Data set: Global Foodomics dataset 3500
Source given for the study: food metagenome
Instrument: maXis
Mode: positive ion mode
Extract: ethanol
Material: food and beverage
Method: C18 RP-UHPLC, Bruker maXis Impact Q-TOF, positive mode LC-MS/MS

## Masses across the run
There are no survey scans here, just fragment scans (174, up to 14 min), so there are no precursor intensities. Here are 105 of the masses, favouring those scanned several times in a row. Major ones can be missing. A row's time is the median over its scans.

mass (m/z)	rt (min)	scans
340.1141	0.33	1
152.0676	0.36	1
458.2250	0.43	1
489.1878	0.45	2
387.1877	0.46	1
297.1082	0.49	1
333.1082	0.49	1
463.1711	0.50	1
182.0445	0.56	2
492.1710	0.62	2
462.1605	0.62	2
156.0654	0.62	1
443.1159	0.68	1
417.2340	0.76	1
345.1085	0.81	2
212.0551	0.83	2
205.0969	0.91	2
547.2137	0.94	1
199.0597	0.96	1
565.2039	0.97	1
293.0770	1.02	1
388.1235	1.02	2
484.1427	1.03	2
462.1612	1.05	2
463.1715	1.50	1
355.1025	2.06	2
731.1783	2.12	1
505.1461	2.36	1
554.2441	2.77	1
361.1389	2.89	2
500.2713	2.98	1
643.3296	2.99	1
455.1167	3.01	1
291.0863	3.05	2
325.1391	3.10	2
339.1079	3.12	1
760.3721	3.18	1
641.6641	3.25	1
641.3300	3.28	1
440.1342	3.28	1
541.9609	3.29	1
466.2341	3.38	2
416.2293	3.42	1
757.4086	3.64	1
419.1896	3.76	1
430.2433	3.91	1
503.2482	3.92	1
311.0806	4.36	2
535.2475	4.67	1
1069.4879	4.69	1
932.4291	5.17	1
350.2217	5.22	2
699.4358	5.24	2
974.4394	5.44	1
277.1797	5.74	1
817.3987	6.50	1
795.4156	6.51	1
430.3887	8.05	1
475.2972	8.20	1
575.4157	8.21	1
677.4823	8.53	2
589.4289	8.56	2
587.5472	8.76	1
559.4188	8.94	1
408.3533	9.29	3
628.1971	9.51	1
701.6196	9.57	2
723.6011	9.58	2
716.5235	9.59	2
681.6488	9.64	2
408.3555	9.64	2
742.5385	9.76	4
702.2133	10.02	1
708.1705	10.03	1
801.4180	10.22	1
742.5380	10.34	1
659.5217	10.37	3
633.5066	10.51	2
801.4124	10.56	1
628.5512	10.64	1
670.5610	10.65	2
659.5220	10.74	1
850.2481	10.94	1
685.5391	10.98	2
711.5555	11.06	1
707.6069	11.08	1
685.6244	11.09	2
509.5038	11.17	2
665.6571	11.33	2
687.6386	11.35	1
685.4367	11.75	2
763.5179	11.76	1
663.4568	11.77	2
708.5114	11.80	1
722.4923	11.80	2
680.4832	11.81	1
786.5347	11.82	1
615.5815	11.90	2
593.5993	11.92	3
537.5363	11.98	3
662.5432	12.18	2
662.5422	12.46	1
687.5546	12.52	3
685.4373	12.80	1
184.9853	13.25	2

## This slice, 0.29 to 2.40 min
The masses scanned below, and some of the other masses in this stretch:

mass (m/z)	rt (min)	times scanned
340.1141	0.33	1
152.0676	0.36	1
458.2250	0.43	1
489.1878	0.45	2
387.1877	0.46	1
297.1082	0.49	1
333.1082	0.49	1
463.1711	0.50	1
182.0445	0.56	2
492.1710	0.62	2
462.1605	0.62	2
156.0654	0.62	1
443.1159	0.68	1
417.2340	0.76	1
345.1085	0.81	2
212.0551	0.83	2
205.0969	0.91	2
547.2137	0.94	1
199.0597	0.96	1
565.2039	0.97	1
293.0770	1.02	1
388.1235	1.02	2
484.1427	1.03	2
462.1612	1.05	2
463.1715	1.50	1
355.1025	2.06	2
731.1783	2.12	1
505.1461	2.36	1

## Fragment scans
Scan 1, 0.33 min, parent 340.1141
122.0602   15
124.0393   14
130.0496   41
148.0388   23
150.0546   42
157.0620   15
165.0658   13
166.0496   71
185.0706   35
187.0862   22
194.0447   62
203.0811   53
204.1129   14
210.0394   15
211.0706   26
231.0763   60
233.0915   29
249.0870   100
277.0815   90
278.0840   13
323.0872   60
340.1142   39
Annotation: Tentatively Vulgaxanthin I, NC(=O)CCC(N=CC=C1C=C(C(=O)O)NC(C(=O)O)C1)C(=O)O (C14H17N3O7, [M+H]+). Likely class: Carboxylic acids and derivatives.
Peaks:
- 122.0602: C7H8NO+
- 124.0393: C6H6NO2+
- 130.0496: C5H8NO3+
- 148.0388: C8H6NO2+
- 150.0546: C8H8NO2+
- 165.0658: C8H9N2O2+
- 166.0496: C8H8NO3+
- 185.0706: C11H9N2O+
- 187.0862: C11H11N2O+
- 194.0447: C9H8NO4+
- 203.0811: C11H11N2O2+
- 204.1129: C11H14N3O+
- 210.0394: C9H8NO5+
- 211.0706: C9H11N2O4+
- 231.0763: C12H11N2O3+
- 233.0915: C12H13N2O3+
- 249.0870: C12H13N2O4+
- 277.0815: C13H13N2O5+
- 323.0872: C14H15N2O7+
- 340.1142: C14H18N3O7+ precursor
Chance of each structure for C14H17N3O7 [M+H]+:
- Vulgaxanthin I, NC(=O)CCC(N=CC=C1C=C(C(=O)O)NC(C(=O)O)C1)C(=O)O (55%)
- NC(CCC(=O)NC=CC1=CC(C(=O)O)=NC(C(=O)O)C1)C(=O)O (12%)
- other (33%)

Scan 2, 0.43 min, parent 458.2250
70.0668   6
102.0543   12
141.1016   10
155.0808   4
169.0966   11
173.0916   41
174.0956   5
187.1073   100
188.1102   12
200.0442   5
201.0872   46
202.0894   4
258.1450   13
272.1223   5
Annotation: Ion C19H32N5O8+, likely [M+H]+ of C19H31N5O8; structure open. A better scan would help confirm this.
Peaks:
- 102.0543: C4H8NO2+
- 141.1016: C7H13N2O+
- 155.0808: C7H11N2O2+
- 169.0966: C8H13N2O2+
- 173.0916: C7H13N2O3+
- 187.1073: C8H15N2O3+
- 200.0442: C10H6N3O2+
- 201.0872: C8H13N2O4+
- 258.1450: C11H20N3O4+
- 272.1223: C11H18N3O5+
Chance of each structure for C19H31N5O8 [M+H]+:
- CC(C)C(NC(=O)C(N)CCC(=O)O)C(=O)N1CCCC1C(=O)NC(CC(N)=O)C(=O)O (in silico) (15%)
- other (85%)

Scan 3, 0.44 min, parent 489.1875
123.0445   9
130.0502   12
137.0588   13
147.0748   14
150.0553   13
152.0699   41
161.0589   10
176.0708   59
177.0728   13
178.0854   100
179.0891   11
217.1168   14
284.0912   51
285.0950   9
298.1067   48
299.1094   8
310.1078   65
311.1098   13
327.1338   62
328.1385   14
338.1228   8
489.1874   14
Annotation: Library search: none. No confident formula. Neutral losses: C6H10O5 to 327.1338. Small ions: 130.0502 C5H8NO3+, 123.0445 C7H7O2+.

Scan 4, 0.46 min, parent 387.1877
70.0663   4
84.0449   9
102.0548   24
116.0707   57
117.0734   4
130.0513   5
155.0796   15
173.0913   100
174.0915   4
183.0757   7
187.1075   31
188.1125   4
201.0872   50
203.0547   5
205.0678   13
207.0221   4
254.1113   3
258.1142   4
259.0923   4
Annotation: Tentative composition C16H27N4O7+.
Peaks:
- 84.0449: C4H6NO+
- 102.0548: C4H8NO2+
- 116.0707: C5H10NO2+
- 173.0913: C7H13N2O3+
- 183.0757: C8H11N2O3+
- 187.1075: C8H15N2O3+
- 201.0872: C8H13N2O4+
- 203.0547: C8H11O6+
- 259.0923: C10H15N2O6+
Chance of each structure for C16H26N4O7 [M+H]+:
- CC(N)C(=O)NC(CCC(=O)O)C(=O)NC(C)C(=O)N1CCCC1C(=O)O (in silico) (5%)
- CC(NC(=O)C(N)CCC(=O)O)C(=O)NC(C)C(=O)N1CCCC1C(=O)O (in silico) (4%)
- Asp-Val-Gly-Pro, CC(C)C(NC(=O)C(N)CC(=O)O)C(=O)NCC(=O)N1CCCC1C(=O)O (3%)
- other (88%)

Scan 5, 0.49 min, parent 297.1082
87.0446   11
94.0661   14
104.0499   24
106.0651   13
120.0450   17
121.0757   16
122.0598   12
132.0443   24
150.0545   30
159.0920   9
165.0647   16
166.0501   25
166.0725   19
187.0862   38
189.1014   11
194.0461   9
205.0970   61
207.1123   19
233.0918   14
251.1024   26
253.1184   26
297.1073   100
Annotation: Ion C13H17N2O6+, likely [M+H]+ of C13H16N2O6; structure open. Likely class: Carboxylic acids and derivatives.
Peaks:
- 87.0446: C4H7O2+
- 104.0499: C7H6N+
- 106.0651: C7H8N+
- 120.0450: C7H6NO+
- 121.0757: C7H9N2+
- 122.0598: C7H8NO+
- 132.0443: C8H6NO+
- 150.0545: C8H8NO2+
- 159.0920: C10H11N2+
- 165.0647: C8H9N2O2+
- 166.0501: C8H8NO3+
- 166.0725: C8H10N2O2+•
- 187.0862: C11H11N2O+
- 189.1014: C11H13N2O+
- 205.0970: C11H13N2O2+
- 207.1123: C11H15N2O2+
- 233.0918: C12H13N2O3+
- 251.1024: C12H15N2O4+
- 253.1184: C12H17N2O4+
- 297.1073: C13H17N2O6+ precursor
Chance of each structure for C13H16N2O6 [M+H]+:
- O=C(O)CCCN=CC=C1C=C(C(=O)O)NC(C(=O)O)C1 (45%)
- O=C(O)CCC(N=CC=C1C=C(C(=O)O)NCC1)C(=O)O (14%)
- other (41%)

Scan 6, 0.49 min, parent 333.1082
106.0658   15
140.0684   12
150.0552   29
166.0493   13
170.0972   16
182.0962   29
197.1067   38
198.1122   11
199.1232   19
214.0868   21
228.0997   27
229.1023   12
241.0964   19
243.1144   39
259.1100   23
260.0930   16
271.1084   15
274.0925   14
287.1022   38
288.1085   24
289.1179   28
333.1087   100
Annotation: Tentative composition C16H17N2O6+.
Peaks:
- 106.0658: C7H8N+
- 150.0552: C8H8NO2+
- 166.0493: C8H8NO3+
- 170.0972: C12H12N+
- 182.0962: C13H12N+
- 197.1067: C13H13N2+
- 199.1232: C13H15N2+
- 214.0868: C13H12NO2+
- 241.0964: C14H13N2O2+
- 260.0930: C14H14NO4+
- 271.1084: C15H15N2O3+
- 287.1022: C15H15N2O4+
- 288.1085: C15H16N2O4+•
- 289.1179: C15H17N2O4+
- 333.1087: C16H17N2O6+ precursor

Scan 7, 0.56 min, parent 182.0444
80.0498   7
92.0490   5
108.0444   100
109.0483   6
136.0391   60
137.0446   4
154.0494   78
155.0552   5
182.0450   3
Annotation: Ion C8H8NO4+, likely [M+H]+ of C8H7NO4; structure open.
Peaks:
- 80.0498: C5H6N+
- 92.0490: C6H6N+
- 108.0444: C6H6NO+
- 136.0391: C7H6NO2+
- 154.0494: C7H8NO3+
- 182.0450: C8H8NO4+ precursor

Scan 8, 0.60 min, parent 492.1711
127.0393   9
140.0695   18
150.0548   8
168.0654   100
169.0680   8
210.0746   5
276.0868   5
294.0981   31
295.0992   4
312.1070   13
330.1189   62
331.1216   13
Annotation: Ion C20H30NO13+, likely [M+H]+ of C20H29NO13; structure open.
Peaks:
- 127.0393: C6H7O3+
- 140.0695: C7H10NO2+
- 150.0548: C8H8NO2+
- 168.0654: C8H10NO3+
- 210.0746: C10H12NO4+
- 294.0981: C14H16NO6+
- 312.1070: C14H18NO7+
- 330.1189: C14H20NO8+

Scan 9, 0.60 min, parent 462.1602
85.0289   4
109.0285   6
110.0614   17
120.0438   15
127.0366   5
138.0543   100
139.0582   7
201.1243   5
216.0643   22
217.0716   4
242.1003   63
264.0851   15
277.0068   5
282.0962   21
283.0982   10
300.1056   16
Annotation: Ion C19H28NO12+, likely [M+H]+ of C19H27NO12; structure open. Likely class: Benzene and substituted derivatives.
Peaks:
- 85.0289: C4H5O2+
- 109.0285: C6H5O2+
- 120.0438: C7H6NO+
- 138.0543: C7H8NO2+
- 216.0643: C12H10NO3+
- 217.0716: C9H13O6+
- 264.0851: C13H14NO5+
- 282.0962: C13H16NO6+
Chance of each structure for C19H27NO12 [M+H]+:
- O=C(O)c1ccc(NC2OC(CO)C(OC3OC(CO)C(O)C(O)C3O)C(O)C2O)cc1 (11%)
- Nc1ccc(C(=O)OCC2OC(OC3(CO)OC(CO)C(O)C3O)C(O)C(O)C2O)cc1 (6%)
- other (83%)

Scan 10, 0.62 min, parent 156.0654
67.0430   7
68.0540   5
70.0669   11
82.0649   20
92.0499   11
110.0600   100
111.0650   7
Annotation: Ion C7H10NO3+, likely [M+H]+ of C7H9NO3; structure open.
Peaks:
- 82.0649: C5H8N+
- 92.0499: C6H6N+
- 110.0600: C6H8NO+

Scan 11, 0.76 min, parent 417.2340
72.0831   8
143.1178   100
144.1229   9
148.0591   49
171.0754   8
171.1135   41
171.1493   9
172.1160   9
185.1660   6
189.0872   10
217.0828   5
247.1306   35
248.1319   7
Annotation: Ion C18H33N4O7+, likely [M+H]+ of C18H32N4O7; structure open. Likely class: Polypeptides.
Peaks:
- 143.1178: C7H15N2O+
- 171.0754: C7H11N2O3+
- 171.1135: C8H15N2O2+
- 171.1493: C9H19N2O+
- 189.0872: C7H13N2O4+
- 217.0828: C8H13N2O5+

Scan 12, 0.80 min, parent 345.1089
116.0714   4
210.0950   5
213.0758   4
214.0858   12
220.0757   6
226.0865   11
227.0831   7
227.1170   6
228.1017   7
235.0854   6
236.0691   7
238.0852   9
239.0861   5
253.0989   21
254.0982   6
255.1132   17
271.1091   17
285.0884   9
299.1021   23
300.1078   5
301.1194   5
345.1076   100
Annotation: Tentative composition C17H17N2O6+.
Peaks:
- 116.0714: C5H10NO2+
- 213.0758: C10H13O5+
- 214.0858: C13H12NO2+
- 220.0757: C15H10NO+
- 226.0865: C14H12NO2+
- 227.1170: C14H15N2O+
- 228.1017: C14H14NO2+
- 235.0854: C15H11N2O+
- 236.0691: C15H10NO2+
- 238.0852: C15H12NO2+
- 255.1132: C15H15N2O2+
- 271.1091: C15H15N2O3+
- 285.0884: C15H13N2O4+
- 299.1021: C16H15N2O4+
- 301.1194: C16H17N2O4+
- 345.1076: C17H17N2O6+ precursor

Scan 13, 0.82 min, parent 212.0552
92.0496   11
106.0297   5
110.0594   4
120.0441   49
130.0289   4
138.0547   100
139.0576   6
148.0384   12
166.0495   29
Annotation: Ion C9H10NO5+, likely [M+H]+ of C9H9NO5; structure open.
Peaks:
- 92.0496: C6H6N+
- 110.0594: C6H8NO+
- 120.0441: C7H6NO+
- 138.0547: C7H8NO2+
- 148.0384: C8H6NO2+
- 166.0495: C8H8NO3+
Chance of each structure for C9H9NO5 [M+H]+:
- O=C(O)C(=O)C=CC1=CNC(C(=O)O)C1 (21%)
- O=CC1=CC=C(C(=O)O)NC(C(=O)O)C1 (7%)
- Betalamic acid, O=CC=C1C=C(C(=O)O)NC(C(=O)O)C1 (6%)
- other (66%)

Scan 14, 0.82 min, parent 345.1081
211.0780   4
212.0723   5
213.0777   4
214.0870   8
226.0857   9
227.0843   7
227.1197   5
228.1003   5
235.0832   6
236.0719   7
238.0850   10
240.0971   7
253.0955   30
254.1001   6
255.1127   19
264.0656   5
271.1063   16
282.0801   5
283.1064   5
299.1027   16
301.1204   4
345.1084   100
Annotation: Tentative composition C17H17N2O6+.
Peaks:
- 213.0777: C13H11NO2+•
- 214.0870: C13H12NO2+
- 226.0857: C14H12NO2+
- 228.1003: C14H14NO2+
- 235.0832: C12H13NO4+•
- 238.0850: C15H12NO2+
- 253.0955: C15H13N2O2+
- 255.1127: C15H15N2O2+
- 264.0656: C16H10NO3+
- 271.1063: C15H15N2O3+
- 283.1064: C16H15N2O3+
- 299.1027: C16H15N2O4+
- 345.1084: C17H17N2O6+ precursor

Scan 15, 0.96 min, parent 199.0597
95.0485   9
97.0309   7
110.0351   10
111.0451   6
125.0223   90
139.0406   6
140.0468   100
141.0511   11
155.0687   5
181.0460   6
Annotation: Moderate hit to Syringic acid, COc1cc(C(=O)O)cc(OC)c1O; C9H10O5 as [M+H]+. The formula is firmer than the structure.
Peaks:
- 125.0223: C6H5O3+
- 140.0468: C7H8O3+•

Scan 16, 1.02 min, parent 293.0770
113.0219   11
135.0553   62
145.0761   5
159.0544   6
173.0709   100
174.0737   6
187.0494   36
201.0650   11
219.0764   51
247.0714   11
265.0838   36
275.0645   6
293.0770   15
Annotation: Ion C13H13N2O6+, likely [M+H]+ of C13H12N2O6; structure open. Likely class: Carboxylic acids and derivatives.
Peaks:
- 135.0553: C7H7N2O+
- 145.0761: C9H9N2+
- 159.0544: C9H7N2O+
- 173.0709: C10H9N2O+
- 187.0494: C10H7N2O2+
- 201.0650: C11H9N2O2+
- 219.0764: C11H11N2O3+
- 247.0714: C12H11N2O4+
- 275.0645: C13H11N2O5+
- 293.0770: C13H13N2O6+ precursor

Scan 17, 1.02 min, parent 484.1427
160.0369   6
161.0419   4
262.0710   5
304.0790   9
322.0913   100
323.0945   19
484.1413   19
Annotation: Ion C19H27NNaO12+, likely [M+Na]+ of C19H27NO12; structure open. Likely class: Benzene and substituted derivatives.
Peaks:
- 160.0369: C7H7NNaO2+
- 262.0710: C13H12NO5+
- 304.0790: C13H15NNaO6+
- 484.1413: C19H27NNaO12+ precursor

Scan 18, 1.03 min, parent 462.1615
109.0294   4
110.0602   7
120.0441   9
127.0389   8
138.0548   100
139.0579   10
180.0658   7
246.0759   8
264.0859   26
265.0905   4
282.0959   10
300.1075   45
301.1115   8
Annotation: Appears at about the same time as scan 17, and the two masses fit one molecule, C19H27NO12, as [M+Na]+ there and [M+H]+ here. That would make the ion C19H28NO12+.
Peaks:
- 110.0602: C6H8NO+
- 120.0441: C7H6NO+
- 127.0389: C6H7O3+
- 138.0548: C7H8NO2+
- 180.0658: C9H10NO3+
- 246.0759: C13H12NO4+
- 264.0859: C13H14NO5+
- 282.0959: C13H16NO6+
- 300.1075: C13H18NO7+

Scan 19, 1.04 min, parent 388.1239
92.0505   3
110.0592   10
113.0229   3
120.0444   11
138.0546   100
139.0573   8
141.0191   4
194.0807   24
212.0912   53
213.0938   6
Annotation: Ion C16H22NO10+, likely [M+H]+ of C16H21NO10; structure open.
Peaks:
- 110.0592: C6H8NO+
- 120.0444: C7H6NO+
- 138.0546: C7H8NO2+
- 194.0807: C10H12NO3+
- 212.0912: C10H14NO4+

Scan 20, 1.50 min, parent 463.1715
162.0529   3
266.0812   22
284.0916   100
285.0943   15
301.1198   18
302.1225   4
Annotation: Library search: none. Tentative formulas, best first: C22H27N2O9+ 0.52. Top candidate: [M+H]+ of C22H26N2O9. Assuming C22H27N2O9+: assigned product ions: 301.1198 C16H17N2O4+, 284.0916 C16H14NO4+, 266.0812 C16H12NO3+. Neutral losses: C6H10O5 to 301.1198.

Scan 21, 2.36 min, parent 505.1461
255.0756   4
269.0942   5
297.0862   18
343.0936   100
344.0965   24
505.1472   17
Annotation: Ion C23H25N2O11+, likely [M+H]+ of C23H24N2O11; structure open.
Peaks:
- 255.0756: C14H11N2O3+
- 269.0942: C20H13O+
- 297.0862: C16H13N2O4+
- 343.0936: C17H15N2O6+
- 505.1472: C23H25N2O11+ precursor
Chance of each structure for C23H24N2O11 [M+H]+:
- O=C(O)c1cc(C=CN2CCc3cc(OC4OC(CO)C(O)C(O)C4O)c(O)cc32)cc(C(=O)O)n1 (11%)
- O=C(O)c1cc(C=CN2c3cc(O)c(OC4OC(CO)C(O)C(O)C4O)cc3CC2C(=O)O)ccn1 (10%)
- other (79%)

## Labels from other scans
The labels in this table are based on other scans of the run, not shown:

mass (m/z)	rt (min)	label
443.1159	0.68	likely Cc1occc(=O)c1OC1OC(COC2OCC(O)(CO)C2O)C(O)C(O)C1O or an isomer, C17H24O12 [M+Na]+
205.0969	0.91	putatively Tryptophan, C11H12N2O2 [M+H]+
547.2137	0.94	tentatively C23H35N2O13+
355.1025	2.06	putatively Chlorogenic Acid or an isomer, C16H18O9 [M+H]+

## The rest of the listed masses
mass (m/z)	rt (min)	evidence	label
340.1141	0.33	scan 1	tentatively Vulgaxanthin I, C14H17N3O7 [M+H]+
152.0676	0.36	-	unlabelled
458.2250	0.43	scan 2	probably C19H31N5O8 [M+H]+
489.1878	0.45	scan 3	unlabelled
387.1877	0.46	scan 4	tentatively C16H27N4O7+
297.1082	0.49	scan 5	probably C13H16N2O6 [M+H]+
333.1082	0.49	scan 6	tentatively C16H17N2O6+
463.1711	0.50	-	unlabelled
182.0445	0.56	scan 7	probably C8H7NO4 [M+H]+
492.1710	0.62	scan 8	probably C20H29NO13 [M+H]+
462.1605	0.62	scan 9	probably C19H27NO12 [M+H]+
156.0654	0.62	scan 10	probably C7H9NO3 [M+H]+
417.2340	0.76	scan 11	probably C18H32N4O7 [M+H]+
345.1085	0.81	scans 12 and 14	tentatively C17H17N2O6+
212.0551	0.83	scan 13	probably C9H9NO5 [M+H]+
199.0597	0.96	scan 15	tentatively Syringic acid or an isomer, C9H10O5 [M+H]+
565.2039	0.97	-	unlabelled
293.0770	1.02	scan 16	probably C13H12N2O6 [M+H]+
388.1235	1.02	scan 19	probably C16H21NO10 [M+H]+
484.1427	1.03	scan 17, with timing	probably [M+Na]+ of the molecule that gives 462.1612 (C19H27NO12)
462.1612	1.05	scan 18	probably C19H27NO12 [M+H]+
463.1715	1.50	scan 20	unlabelled
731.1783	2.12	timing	probably [2M+Na]+ of the molecule that gives 355.1025 (putatively Chlorogenic Acid or an isomer)
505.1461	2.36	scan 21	probably C23H24N2O11 [M+H]+

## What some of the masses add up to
- At 1.05 min, 2 masses probably come from one molecule, C19H27NO12: 462.1612 [M+H]+ and 484.1427 [M+Na]+.
- At 2.06 min, 2 masses probably come from one molecule, putatively Chlorogenic Acid or an isomer (C16H18O9): 355.1025 [M+H]+ and 731.1783 [2M+Na]+.